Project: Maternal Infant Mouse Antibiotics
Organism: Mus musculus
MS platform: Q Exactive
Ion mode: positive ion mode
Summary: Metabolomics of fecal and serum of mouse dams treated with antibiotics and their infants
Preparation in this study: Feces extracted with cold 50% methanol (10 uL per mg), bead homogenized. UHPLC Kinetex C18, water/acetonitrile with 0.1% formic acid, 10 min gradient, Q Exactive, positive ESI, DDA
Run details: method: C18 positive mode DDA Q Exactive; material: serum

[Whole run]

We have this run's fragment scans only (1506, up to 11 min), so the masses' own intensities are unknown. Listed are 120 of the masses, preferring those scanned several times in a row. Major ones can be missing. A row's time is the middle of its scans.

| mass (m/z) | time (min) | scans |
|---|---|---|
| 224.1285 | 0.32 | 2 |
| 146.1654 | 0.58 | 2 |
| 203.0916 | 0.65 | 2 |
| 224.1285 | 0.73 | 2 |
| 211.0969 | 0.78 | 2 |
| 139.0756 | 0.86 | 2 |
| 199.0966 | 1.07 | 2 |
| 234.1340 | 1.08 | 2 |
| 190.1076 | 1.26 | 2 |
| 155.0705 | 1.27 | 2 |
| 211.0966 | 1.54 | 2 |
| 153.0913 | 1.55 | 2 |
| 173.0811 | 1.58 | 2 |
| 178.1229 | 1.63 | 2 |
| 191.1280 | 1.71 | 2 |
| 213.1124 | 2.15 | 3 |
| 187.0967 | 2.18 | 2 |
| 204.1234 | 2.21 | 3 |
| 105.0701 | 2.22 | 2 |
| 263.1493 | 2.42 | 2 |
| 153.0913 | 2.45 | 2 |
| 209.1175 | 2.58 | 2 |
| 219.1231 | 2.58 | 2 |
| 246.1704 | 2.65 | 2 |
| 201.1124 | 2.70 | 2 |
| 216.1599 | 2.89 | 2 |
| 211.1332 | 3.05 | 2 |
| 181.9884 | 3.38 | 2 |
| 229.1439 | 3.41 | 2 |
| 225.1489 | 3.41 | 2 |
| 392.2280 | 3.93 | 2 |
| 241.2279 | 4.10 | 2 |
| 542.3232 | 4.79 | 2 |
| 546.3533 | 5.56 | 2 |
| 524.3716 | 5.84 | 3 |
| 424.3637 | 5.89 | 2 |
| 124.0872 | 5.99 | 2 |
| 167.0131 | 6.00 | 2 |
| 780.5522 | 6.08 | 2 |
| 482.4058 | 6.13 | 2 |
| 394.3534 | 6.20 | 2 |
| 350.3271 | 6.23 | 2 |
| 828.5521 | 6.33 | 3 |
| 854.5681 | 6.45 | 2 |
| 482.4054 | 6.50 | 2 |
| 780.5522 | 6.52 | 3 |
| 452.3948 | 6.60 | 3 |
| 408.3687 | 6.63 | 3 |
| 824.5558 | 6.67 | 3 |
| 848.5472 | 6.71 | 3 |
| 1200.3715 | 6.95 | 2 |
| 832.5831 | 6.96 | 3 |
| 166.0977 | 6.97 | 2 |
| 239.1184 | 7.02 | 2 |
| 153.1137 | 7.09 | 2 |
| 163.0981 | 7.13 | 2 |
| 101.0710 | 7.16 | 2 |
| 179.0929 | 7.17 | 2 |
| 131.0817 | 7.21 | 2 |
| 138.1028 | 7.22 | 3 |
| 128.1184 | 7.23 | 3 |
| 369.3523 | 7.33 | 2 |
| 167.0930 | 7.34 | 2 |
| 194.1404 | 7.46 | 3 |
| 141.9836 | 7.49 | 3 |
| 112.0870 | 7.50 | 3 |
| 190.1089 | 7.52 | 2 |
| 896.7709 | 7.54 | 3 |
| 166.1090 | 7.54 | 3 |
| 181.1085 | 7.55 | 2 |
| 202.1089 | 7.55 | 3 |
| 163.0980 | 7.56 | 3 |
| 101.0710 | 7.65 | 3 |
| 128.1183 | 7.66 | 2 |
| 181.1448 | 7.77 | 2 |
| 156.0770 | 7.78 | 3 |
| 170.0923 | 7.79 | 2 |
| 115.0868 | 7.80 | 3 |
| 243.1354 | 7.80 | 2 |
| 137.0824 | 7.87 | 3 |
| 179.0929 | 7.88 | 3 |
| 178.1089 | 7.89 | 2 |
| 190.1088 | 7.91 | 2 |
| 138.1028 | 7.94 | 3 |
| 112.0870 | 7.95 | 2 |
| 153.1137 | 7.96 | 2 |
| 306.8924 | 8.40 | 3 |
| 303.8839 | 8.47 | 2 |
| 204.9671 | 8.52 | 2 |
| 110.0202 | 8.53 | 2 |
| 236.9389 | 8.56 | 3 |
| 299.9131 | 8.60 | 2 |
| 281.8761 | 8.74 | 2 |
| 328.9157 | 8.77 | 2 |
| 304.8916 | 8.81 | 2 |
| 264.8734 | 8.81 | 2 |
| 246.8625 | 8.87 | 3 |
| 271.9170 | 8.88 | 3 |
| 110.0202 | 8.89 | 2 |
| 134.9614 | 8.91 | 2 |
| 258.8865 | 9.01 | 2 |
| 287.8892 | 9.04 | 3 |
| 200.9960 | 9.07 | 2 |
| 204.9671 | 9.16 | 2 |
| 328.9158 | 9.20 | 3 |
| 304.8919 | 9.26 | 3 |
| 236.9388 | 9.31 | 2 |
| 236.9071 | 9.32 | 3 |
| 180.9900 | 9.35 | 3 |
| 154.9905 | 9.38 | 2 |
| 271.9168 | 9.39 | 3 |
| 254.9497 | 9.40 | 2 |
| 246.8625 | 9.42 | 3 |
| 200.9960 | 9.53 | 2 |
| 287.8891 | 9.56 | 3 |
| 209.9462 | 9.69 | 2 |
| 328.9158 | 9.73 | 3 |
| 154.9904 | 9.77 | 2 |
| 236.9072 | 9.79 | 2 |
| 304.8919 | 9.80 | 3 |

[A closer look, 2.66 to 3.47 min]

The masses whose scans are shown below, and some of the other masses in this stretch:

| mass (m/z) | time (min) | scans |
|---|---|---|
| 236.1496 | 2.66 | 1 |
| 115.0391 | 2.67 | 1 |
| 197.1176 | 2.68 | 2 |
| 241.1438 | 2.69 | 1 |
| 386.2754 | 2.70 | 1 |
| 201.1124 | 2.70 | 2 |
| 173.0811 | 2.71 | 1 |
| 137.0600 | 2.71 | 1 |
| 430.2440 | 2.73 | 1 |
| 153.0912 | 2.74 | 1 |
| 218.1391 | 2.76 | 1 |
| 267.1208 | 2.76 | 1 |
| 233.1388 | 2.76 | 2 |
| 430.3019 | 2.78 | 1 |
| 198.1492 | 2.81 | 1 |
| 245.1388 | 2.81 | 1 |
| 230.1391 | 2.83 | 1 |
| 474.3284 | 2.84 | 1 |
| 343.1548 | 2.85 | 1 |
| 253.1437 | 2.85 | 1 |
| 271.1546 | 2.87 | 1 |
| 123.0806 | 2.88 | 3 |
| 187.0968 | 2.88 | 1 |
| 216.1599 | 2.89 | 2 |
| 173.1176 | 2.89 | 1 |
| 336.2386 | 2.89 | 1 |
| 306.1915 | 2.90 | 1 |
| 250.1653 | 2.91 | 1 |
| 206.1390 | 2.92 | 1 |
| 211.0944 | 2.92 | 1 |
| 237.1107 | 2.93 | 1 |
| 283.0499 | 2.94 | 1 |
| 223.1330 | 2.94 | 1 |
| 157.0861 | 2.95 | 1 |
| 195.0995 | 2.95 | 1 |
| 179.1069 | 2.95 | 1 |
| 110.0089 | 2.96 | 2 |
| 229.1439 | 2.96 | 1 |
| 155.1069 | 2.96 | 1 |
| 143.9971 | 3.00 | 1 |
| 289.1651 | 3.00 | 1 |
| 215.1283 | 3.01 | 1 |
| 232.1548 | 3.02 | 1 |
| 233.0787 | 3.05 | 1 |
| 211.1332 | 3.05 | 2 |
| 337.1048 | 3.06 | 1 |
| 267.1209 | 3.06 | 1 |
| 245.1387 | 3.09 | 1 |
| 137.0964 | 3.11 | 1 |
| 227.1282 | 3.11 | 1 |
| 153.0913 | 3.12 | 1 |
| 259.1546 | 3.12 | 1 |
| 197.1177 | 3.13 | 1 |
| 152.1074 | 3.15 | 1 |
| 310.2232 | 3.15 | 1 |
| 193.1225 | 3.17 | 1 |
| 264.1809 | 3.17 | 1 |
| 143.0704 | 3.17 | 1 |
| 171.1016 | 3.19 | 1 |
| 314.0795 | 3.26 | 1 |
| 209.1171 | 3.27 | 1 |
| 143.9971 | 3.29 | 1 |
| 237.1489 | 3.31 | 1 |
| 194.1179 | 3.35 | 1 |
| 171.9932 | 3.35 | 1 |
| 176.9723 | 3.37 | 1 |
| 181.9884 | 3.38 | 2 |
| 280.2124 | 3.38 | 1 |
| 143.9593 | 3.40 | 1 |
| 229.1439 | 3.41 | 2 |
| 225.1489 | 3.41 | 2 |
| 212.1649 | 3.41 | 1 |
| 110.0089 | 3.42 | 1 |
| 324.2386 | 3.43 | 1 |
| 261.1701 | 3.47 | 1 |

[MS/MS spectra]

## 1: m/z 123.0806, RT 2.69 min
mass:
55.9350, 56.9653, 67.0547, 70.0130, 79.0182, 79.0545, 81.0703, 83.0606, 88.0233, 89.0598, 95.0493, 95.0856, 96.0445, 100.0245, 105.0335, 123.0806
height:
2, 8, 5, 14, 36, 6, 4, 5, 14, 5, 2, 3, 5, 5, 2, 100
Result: Likely formula C8H10O ([M+H]+, ion C8H11O+).

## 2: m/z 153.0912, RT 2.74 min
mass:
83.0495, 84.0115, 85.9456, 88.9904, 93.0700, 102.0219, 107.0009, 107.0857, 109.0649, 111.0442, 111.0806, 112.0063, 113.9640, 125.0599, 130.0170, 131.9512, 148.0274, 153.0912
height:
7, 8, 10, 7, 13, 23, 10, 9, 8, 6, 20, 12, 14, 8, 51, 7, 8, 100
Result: Likely formula C9H12O2 ([M+H]+, ion C9H13O2+).

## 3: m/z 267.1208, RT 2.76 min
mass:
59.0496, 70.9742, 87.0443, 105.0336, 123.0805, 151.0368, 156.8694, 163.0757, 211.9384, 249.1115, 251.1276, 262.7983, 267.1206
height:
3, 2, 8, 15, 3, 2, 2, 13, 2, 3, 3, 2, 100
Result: Best ion formula, uncertain: C12H20NaO5+. Another ion of the same compound would help confirm this.
Peak formulas, by exact mass:
- 59.0496 C3H7O+
- 87.0443 C4H7O2+
- 105.0336 C7H5O+
- 123.0805 C8H11O+
- 151.0368 C6H8NaO3+
- 163.0757 C10H11O2+
- 267.1206 precursor

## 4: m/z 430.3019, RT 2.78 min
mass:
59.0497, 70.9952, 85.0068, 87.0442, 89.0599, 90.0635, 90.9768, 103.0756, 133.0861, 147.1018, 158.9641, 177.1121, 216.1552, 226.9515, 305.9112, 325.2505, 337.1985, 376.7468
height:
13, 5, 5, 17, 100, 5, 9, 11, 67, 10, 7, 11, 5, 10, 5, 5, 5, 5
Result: Likely formula C19H40O9 ([M+NH4]+, ion C19H44NO9+).
Peak formulas, by exact mass:
- 59.0497 C3H7O+
- 87.0442 C4H7O2+
- 89.0599 C4H9O2+
- 103.0756 C5H11O2+
- 133.0861 C6H13O3+
- 147.1018 C7H15O3+
- 177.1121 C8H17O4+

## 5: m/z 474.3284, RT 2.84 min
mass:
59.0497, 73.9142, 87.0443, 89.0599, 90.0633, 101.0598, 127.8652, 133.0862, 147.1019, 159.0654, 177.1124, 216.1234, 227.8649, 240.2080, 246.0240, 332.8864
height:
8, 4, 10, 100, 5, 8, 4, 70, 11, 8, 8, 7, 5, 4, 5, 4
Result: Likely formula C21H44O10 ([M+NH4]+, ion C21H48NO10+).
Peak formulas, by exact mass:
- 59.0497 C3H7O+
- 87.0443 C4H7O2+
- 89.0599 C4H9O2+
- 101.0598 C5H9O2+
- 133.0862 C6H13O3+
- 147.1019 C7H15O3+
- 159.0654 C7H11O4+
- 177.1124 C8H17O4+
- 216.1234 C10H18NO4+
Candidates for C21H44O10 [M+NH4]+, with the chance of each:
- 12% CCOCCOCCOCCOCCOCCOCCOCCOCCOCCOC
- 88% none of these

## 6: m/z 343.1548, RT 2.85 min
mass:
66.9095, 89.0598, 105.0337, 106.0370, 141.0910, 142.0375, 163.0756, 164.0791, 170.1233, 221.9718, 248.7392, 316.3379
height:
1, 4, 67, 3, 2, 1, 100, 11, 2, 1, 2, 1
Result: Tentatively Di(propylene glycol) dibenzoate, CC(COCC(C)OC(=O)c1ccccc1)OC(=O)c1ccccc1 (C20H22O5, [M+H]+). Class: Benzene and substituted derivatives.
Peak formulas, by exact mass:
- 105.0337 C7H5O+
- 163.0756 C10H11O2+
Candidates for C20H22O5 [M+H]+, with the chance of each:
- 61% Di(propylene glycol) dibenzoate, CC(COCC(C)OC(=O)c1ccccc1)OC(=O)c1ccccc1
- 11% 2-(2-benzoyloxypropoxy)propyl benzoate, CC(COC(=O)c1ccccc1)OCC(C)OC(=O)c1ccccc1
- 10% 3-(3-benzoyloxypropoxy)propyl benzoate, O=C(OCCCOCCCOC(=O)c1ccccc1)c1ccccc1
- 9% 2-(1-benzoyloxypropan-2-yloxy)propyl benzoate, CC(COC(=O)c1ccccc1)OC(C)COC(=O)c1ccccc1
- 9% none of these

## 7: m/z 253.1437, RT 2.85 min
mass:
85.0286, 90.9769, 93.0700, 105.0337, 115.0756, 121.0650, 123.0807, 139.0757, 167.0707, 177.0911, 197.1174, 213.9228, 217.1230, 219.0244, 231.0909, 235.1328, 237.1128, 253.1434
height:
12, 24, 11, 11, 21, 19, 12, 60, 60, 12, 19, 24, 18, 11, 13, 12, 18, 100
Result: Likely formula C14H20O4 ([M+H]+, ion C14H21O4+).
Peak formulas, by exact mass:
- 85.0286 C4H5O2+
- 93.0700 C7H9+
- 105.0337 C7H5O+
- 115.0756 C6H11O2+
- 121.0650 C8H9O+
- 123.0807 C8H11O+
- 139.0757 C8H11O2+
- 167.0707 C9H11O3+
- 177.0911 C11H13O2+
- 197.1174 C11H17O3+
- 217.1230 C14H17O2+
- 235.1328 C14H19O3+
- 237.1128 C13H17O4+
- 253.1434 precursor
Candidates for C14H20O4 [M+H]+, with the chance of each:
- 16% CC1(C)COC(=O)C2CC=CCC2(C)C(=O)OC1
- 4% CC1(OC(=O)C=CC2C(C(=O)O)C2(C)C)CCC1
- 4% CC=CC=CC(=O)CCC1(C)OC(=O)C(C)C1O (in silico)
- 76% none of these

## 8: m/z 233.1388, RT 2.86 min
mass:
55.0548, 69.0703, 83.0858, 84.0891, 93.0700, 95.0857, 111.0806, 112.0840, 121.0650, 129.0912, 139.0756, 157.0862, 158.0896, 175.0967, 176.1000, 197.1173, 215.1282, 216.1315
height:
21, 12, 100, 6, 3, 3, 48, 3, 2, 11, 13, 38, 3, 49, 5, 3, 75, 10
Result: [M+H]+ of C11H20O5; a weak lead is 8-(3-hydroxypropoxy)-8-oxooctanoic acid, O=C(O)CCCCCCC(=O)OCCCO or something close to it.
Peak formulas, by exact mass:
- 55.0548 C4H7+
- 69.0703 C5H9+
- 83.0858 C6H11+
- 111.0806 C7H11O+
- 129.0912 C7H13O2+
- 139.0756 C8H11O2+
- 157.0862 C8H13O3+
- 175.0967 C8H15O4+
- 215.1282 C11H19O4+
Candidates for C11H20O5 [M+H]+, with the chance of each:
- 38% 8-(3-hydroxypropoxy)-8-oxooctanoic acid, O=C(O)CCCCCCC(=O)OCCCO
- 4% CC(O)COC(=O)CCCCCCC(=O)O (in silico)
- 58% none of these

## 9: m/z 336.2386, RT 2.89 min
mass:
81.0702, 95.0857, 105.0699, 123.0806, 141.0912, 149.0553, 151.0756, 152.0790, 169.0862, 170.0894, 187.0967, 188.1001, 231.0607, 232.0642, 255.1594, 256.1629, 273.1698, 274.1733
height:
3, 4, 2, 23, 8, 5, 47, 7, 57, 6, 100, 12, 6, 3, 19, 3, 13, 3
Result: Likely formula C16H30O6 ([M+NH4]+, ion C16H34NO6+).
Peak formulas, by exact mass:
- 95.0857 C7H11+
- 123.0806 C8H11O+
- 141.0912 C8H13O2+
- 151.0756 C9H11O2+
- 169.0862 C9H13O3+
- 255.1594 C14H23O4+
- 273.1698 C14H25O5+

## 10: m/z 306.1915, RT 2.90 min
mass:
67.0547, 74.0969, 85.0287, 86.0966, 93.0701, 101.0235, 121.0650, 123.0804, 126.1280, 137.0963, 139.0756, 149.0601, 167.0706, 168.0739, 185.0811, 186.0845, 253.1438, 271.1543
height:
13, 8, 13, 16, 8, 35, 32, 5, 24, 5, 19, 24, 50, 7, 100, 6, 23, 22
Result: Composition C14H28NO6+; not identified further.
Peak formulas, by exact mass:
- 67.0547 C5H7+
- 85.0287 C4H5O2+
- 93.0701 C7H9+
- 101.0235 C4H5O3+
- 121.0650 C8H9O+
- 123.0804 C8H11O+
- 137.0963 C9H13O+
- 139.0756 C8H11O2+
- 149.0601 C9H9O2+
- 167.0706 C9H11O3+
- 253.1438 C14H21O4+
- 271.1543 C14H23O5+

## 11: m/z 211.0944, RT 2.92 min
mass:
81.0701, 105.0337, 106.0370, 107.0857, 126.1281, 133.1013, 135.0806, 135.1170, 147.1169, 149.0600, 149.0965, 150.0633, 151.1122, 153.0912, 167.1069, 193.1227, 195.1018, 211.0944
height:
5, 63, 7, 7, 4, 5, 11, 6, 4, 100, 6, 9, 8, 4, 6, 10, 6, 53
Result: Composition C9H16NaO4+; not identified further. Another ion of the same compound would help confirm this.

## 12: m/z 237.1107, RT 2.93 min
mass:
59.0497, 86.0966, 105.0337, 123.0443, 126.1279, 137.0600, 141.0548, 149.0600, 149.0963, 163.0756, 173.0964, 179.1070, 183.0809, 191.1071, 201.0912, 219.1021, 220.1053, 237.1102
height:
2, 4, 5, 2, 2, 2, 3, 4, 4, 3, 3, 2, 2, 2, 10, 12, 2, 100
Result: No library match. Formula: undetermined. Small ions: 149.0963 C10H13O+, 141.0548 C7H9O3+, 123.0443 C7H7O2+, 86.0966 C5H12N+, 59.0497 C3H7O+.

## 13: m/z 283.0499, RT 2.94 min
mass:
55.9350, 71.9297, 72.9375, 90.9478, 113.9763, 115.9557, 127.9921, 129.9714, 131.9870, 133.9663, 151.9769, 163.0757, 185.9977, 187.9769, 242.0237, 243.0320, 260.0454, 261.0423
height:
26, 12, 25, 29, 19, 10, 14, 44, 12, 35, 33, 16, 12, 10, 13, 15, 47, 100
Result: Likely inorganic or metal-containing ion.

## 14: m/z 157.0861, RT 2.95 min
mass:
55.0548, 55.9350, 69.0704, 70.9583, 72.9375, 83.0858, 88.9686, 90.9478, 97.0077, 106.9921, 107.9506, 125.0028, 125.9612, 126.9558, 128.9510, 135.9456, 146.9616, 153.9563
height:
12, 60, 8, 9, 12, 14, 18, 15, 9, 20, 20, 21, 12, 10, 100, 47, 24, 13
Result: Best ion formula, uncertain: C8H13O3+. Some main peaks are unassigned, so the spectrum may be mixed.

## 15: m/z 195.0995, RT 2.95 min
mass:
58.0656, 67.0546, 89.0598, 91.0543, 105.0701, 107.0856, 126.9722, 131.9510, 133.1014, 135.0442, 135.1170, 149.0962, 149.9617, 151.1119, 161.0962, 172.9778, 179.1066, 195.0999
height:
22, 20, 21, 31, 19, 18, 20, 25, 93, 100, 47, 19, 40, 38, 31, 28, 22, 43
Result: Best ion formula, uncertain: C9H16NaO3+. Some main peaks are unassigned, so the spectrum may be mixed.

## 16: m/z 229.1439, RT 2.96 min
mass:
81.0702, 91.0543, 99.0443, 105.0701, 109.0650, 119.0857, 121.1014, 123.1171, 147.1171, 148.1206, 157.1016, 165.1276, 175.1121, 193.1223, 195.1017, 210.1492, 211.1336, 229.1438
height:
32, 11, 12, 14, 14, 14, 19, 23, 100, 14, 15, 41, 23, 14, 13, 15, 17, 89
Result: A weak lead: FA 12:2;O2, C12H20O4, [M+H]+.
Peak formulas, by exact mass:
- 81.0702 C6H9+
- 91.0543 C7H7+
- 99.0443 C5H7O2+
- 105.0701 C8H9+
- 109.0650 C7H9O+
- 119.0857 C9H11+
- 121.1014 C9H13+
- 123.1171 C9H15+
- 147.1171 C11H15+
- 157.1016 C12H13+
- 165.1276 C11H17O+
- 175.1121 C12H15O+
- 193.1223 C12H17O2+
- 195.1017 C11H15O3+
- 211.1336 C12H19O3+
- 229.1438 precursor

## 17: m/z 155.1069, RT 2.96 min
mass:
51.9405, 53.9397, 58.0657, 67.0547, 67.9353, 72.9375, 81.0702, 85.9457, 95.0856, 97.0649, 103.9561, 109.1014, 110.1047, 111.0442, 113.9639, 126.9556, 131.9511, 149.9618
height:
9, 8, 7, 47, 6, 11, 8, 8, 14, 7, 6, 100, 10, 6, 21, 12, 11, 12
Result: Likely formula C9H14O2 ([M+H]+, ion C9H15O2+). A better scan would help confirm this.
Peak formulas, by exact mass:
- 67.0547 C5H7+
- 81.0702 C6H9+
- 95.0856 C7H11+
- 97.0649 C6H9O+
- 109.1014 C8H13+
- 111.0442 C6H7O2+

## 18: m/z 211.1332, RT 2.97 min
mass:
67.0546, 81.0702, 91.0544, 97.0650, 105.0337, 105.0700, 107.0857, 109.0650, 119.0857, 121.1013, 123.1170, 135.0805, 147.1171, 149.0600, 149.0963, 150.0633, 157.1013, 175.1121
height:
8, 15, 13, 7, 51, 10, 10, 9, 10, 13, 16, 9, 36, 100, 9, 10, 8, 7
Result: Composition C12H19O3+; not identified further. A better scan would help confirm this.
Peak formulas, by exact mass:
- 67.0546 C5H7+
- 81.0702 C6H9+
- 91.0544 C7H7+
- 97.0650 C6H9O+
- 105.0337 C7H5O+
- 105.0700 C8H9+
- 107.0857 C8H11+
- 109.0650 C7H9O+
- 119.0857 C9H11+
- 121.1013 C9H13+
- 123.1170 C9H15+
- 135.0805 C9H11O+
- 147.1171 C11H15+
- 149.0600 C9H9O2+
- 149.0963 C10H13O+
- 157.1013 C12H13+
- 175.1121 C12H15O+

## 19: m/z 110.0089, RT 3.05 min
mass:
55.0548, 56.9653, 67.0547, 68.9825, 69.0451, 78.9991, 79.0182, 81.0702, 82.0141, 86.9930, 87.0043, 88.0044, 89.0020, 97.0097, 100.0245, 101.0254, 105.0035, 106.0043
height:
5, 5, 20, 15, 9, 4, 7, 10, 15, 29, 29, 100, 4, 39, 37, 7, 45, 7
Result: Reads as magnesium adduct ion (MgC3H4NO2+). A better scan would help confirm this.

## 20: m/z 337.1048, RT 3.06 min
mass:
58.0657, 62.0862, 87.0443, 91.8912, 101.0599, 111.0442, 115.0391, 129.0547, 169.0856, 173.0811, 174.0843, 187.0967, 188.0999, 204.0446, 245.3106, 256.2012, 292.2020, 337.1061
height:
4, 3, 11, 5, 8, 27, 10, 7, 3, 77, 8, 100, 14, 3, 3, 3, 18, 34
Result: Best ion formula, uncertain: C18H18NaO5+. A better scan would help confirm this.

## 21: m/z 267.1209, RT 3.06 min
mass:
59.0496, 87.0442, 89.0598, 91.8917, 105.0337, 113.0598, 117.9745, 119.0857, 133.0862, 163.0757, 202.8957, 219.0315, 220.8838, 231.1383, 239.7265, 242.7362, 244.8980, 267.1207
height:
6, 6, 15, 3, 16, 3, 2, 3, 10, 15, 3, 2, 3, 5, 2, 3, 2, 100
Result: Best ion formula, uncertain: C12H20NaO5+. Another ion of the same compound would help confirm this.
Peak formulas, by exact mass:
- 59.0496 C3H7O+
- 87.0442 C4H7O2+
- 89.0598 C4H9O2+
- 105.0337 C7H5O+
- 113.0598 C6H9O2+
- 119.0857 C9H11+
- 133.0862 C6H13O3+
- 163.0757 C10H11O2+
- 267.1207 precursor

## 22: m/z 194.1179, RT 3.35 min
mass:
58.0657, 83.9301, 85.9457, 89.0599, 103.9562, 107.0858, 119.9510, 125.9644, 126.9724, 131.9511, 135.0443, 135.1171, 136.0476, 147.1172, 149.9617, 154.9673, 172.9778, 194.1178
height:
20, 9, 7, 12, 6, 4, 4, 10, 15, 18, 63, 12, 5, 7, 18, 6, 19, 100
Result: Best ion formula, uncertain: C11H16NO2+.
Peak formulas, by exact mass:
- 58.0657 C3H8N+
- 107.0858 C8H11+
- 135.0443 C8H7O2+
- 135.1171 C10H15+
- 194.1178 precursor
Candidates for C11H16NO2 [M]+, with the chance of each:
- 35% (3-carboxyphenyl)methyl-trimethylazanium, C[N+](C)(C)Cc1cccc(C(=O)O)c1
- 5% (4-carboxyphenyl)methyl-trimethylazanium, C[N+](C)(C)Cc1ccc(C(=O)O)cc1
- 60% none of these

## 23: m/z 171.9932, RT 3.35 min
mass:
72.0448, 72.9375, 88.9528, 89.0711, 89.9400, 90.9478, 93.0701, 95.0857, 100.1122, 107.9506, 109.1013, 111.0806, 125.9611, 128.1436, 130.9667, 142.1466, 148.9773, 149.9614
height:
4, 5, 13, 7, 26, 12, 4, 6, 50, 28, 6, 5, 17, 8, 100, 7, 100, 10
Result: Likely inorganic or metal-containing ion.

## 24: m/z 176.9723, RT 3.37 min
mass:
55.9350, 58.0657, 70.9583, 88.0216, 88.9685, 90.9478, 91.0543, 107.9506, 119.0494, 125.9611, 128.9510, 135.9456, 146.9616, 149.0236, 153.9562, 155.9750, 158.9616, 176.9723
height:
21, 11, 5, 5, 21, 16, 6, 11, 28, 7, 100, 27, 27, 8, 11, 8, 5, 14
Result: Likely inorganic or metal-containing ion.

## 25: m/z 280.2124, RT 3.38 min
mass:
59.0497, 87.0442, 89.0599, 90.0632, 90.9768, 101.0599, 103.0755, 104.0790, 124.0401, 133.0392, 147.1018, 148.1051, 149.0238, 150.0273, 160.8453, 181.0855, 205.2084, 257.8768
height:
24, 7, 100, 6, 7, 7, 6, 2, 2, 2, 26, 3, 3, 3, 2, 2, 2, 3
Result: Best ion formula, uncertain: C13H30NO5+.
Peak formulas, by exact mass:
- 59.0497 C3H7O+
- 87.0442 C4H7O2+
- 89.0599 C4H9O2+
- 101.0599 C5H9O2+
- 103.0755 C5H11O2+
- 147.1018 C7H15O3+

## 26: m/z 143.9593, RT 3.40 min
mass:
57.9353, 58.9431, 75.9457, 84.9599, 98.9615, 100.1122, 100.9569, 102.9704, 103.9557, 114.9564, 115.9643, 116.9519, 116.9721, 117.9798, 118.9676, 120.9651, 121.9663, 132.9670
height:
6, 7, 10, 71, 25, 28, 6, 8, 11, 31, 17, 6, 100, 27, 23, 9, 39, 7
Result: Likely inorganic or metal-containing ion.

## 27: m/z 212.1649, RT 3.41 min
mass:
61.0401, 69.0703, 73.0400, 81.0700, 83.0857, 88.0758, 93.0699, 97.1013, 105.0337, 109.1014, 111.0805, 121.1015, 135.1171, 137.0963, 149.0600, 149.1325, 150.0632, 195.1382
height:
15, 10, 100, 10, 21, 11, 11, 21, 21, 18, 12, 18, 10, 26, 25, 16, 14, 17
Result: Composition C12H22NO2+; not identified further. A better scan would help confirm this.
Peak formulas, by exact mass:
- 69.0703 C5H9+
- 81.0700 C6H9+
- 83.0857 C6H11+
- 93.0699 C7H9+
- 97.1013 C7H13+
- 105.0337 C7H5O+
- 109.1014 C8H13+
- 111.0805 C7H11O+
- 121.1015 C9H13+
- 135.1171 C10H15+
- 137.0963 C9H13O+
- 149.1325 C11H17+
- 195.1382 C12H19O2+

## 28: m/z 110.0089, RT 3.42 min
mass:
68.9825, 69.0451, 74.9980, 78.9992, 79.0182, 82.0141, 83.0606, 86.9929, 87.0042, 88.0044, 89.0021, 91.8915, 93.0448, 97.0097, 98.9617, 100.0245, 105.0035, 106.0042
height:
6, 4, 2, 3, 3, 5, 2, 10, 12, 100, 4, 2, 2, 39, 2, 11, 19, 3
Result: Reads as magnesium adduct ion (MgC3H4NO2+). A better scan would help confirm this.

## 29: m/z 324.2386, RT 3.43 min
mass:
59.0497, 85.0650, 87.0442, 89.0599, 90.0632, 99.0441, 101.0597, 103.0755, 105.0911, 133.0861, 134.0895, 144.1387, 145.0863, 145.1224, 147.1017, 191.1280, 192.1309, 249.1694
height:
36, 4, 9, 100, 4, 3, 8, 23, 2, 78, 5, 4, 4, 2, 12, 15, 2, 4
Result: Likely formula C15H30O6 ([M+NH4]+, ion C15H34NO6+).
Peak formulas, by exact mass:
- 59.0497 C3H7O+
- 87.0442 C4H7O2+
- 89.0599 C4H9O2+
- 101.0597 C5H9O2+
- 103.0755 C5H11O2+
- 133.0861 C6H13O3+
- 147.1017 C7H15O3+
- 191.1280 C9H19O4+

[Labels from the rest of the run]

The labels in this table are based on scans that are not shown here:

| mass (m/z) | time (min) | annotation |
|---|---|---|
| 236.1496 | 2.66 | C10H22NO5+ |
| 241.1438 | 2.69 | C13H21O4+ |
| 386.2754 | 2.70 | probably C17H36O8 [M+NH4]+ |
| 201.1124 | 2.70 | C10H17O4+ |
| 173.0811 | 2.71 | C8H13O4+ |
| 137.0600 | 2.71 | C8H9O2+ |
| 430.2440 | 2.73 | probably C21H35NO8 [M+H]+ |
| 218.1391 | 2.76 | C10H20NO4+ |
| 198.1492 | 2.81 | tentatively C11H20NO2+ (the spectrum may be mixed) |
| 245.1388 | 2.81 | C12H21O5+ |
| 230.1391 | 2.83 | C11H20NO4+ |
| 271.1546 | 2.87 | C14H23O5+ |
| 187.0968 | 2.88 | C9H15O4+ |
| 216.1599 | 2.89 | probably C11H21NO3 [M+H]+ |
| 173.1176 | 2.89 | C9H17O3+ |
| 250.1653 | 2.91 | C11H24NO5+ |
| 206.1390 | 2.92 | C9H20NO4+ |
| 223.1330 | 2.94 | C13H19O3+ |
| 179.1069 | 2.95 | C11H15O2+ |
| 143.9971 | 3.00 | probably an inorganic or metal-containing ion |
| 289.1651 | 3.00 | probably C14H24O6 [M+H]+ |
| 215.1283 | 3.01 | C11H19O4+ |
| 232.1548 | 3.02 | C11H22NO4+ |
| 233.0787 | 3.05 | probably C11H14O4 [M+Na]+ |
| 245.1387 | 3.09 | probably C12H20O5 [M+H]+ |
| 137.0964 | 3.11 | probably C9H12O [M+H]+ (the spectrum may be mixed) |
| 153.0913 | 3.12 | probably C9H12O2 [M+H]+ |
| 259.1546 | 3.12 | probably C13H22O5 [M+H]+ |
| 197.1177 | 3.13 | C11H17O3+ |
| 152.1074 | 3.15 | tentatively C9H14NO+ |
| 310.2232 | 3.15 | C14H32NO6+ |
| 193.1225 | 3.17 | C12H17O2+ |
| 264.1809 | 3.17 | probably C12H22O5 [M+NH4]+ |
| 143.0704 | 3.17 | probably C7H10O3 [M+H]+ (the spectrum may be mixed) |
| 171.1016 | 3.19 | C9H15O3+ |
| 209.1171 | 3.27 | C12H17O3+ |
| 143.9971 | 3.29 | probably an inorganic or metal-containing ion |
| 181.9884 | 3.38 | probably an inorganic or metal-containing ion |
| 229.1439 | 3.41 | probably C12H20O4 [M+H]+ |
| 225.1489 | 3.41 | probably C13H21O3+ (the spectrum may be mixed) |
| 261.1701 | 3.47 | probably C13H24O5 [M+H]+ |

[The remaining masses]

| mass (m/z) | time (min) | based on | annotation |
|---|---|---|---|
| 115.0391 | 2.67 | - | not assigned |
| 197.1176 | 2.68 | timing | probably [M+H-2H2O]+ of the molecule that gives 233.1388 (tentatively 8-(3-hydroxypropoxy)-8-oxooctanoic acid or an isomer) |
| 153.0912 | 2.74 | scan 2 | probably C9H12O2 [M+H]+ |
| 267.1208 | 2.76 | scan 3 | tentatively C12H20NaO5+ |
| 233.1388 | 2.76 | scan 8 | tentatively 8-(3-hydroxypropoxy)-8-oxooctanoic acid or an isomer, C11H20O5 [M+H]+ |
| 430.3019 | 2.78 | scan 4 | probably C19H40O9 [M+NH4]+ |
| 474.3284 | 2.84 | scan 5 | probably C21H44O10 [M+NH4]+ |
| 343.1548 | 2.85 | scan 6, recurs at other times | tentatively Di(propylene glycol) dibenzoate, C20H22O5 [M+H]+, usually a lab contaminant (perhaps background, or a peak's tail) |
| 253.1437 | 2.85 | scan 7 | probably C14H20O4 [M+H]+ |
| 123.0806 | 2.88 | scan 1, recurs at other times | probably C8H10O [M+H]+ (perhaps background, or a peak's tail) |
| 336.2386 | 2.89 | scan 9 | probably C16H30O6 [M+NH4]+ |
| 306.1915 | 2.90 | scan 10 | C14H28NO6+ |
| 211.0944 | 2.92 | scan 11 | probably C9H16NaO4+ |
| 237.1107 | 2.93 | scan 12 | not assigned |
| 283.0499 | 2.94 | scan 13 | probably an inorganic or metal-containing ion |
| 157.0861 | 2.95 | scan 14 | tentatively C8H13O3+ (the spectrum may be mixed) |
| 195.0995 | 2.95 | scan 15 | tentatively C9H16NaO3+ (the spectrum may be mixed) |
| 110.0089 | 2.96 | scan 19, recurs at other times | probably a magnesium adduct ion (perhaps background, or a peak's tail) |
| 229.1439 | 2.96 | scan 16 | tentatively FA 12:2;O2, C12H20O4 [M+H]+ |
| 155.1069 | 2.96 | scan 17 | probably C9H14O2 [M+H]+ |
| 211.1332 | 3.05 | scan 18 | probably C12H19O3+ |
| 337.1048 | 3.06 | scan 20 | tentatively C18H18NaO5+ |
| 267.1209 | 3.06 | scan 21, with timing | probably [M+Na]+ of the molecule that gives 245.1387 (C12H20O5) |
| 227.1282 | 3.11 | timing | probably [M+H-H2O]+ of the molecule that gives 245.1387 (C12H20O5) |
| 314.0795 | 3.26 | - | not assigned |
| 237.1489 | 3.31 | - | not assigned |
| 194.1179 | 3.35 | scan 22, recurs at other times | tentatively C11H16NO2+ (perhaps background, or a peak's tail) |
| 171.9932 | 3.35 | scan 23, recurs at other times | probably an inorganic or metal-containing ion (perhaps background, or a peak's tail) |
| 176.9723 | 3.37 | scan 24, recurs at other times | probably an inorganic or metal-containing ion (perhaps background, or a peak's tail) |
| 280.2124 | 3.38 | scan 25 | tentatively C13H30NO5+ |
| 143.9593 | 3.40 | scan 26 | probably an inorganic or metal-containing ion |
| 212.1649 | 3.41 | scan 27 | probably C12H22NO2+ |
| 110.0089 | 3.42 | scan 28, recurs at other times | probably a magnesium adduct ion (perhaps background, or a peak's tail) |
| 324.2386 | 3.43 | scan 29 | probably C15H30O6 [M+NH4]+ |

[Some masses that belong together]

- At 2.76 min, 2 masses probably come from one molecule, tentatively 8-(3-hydroxypropoxy)-8-oxooctanoic acid or an isomer (C11H20O5): 233.1388 [M+H]+ and 197.1176 [M+H-2H2O]+.
- At 3.09 min, 3 masses probably come from one molecule, C12H20O5: 245.1387 [M+H]+, 267.1209 [M+Na]+ and 227.1282 [M+H-H2O]+.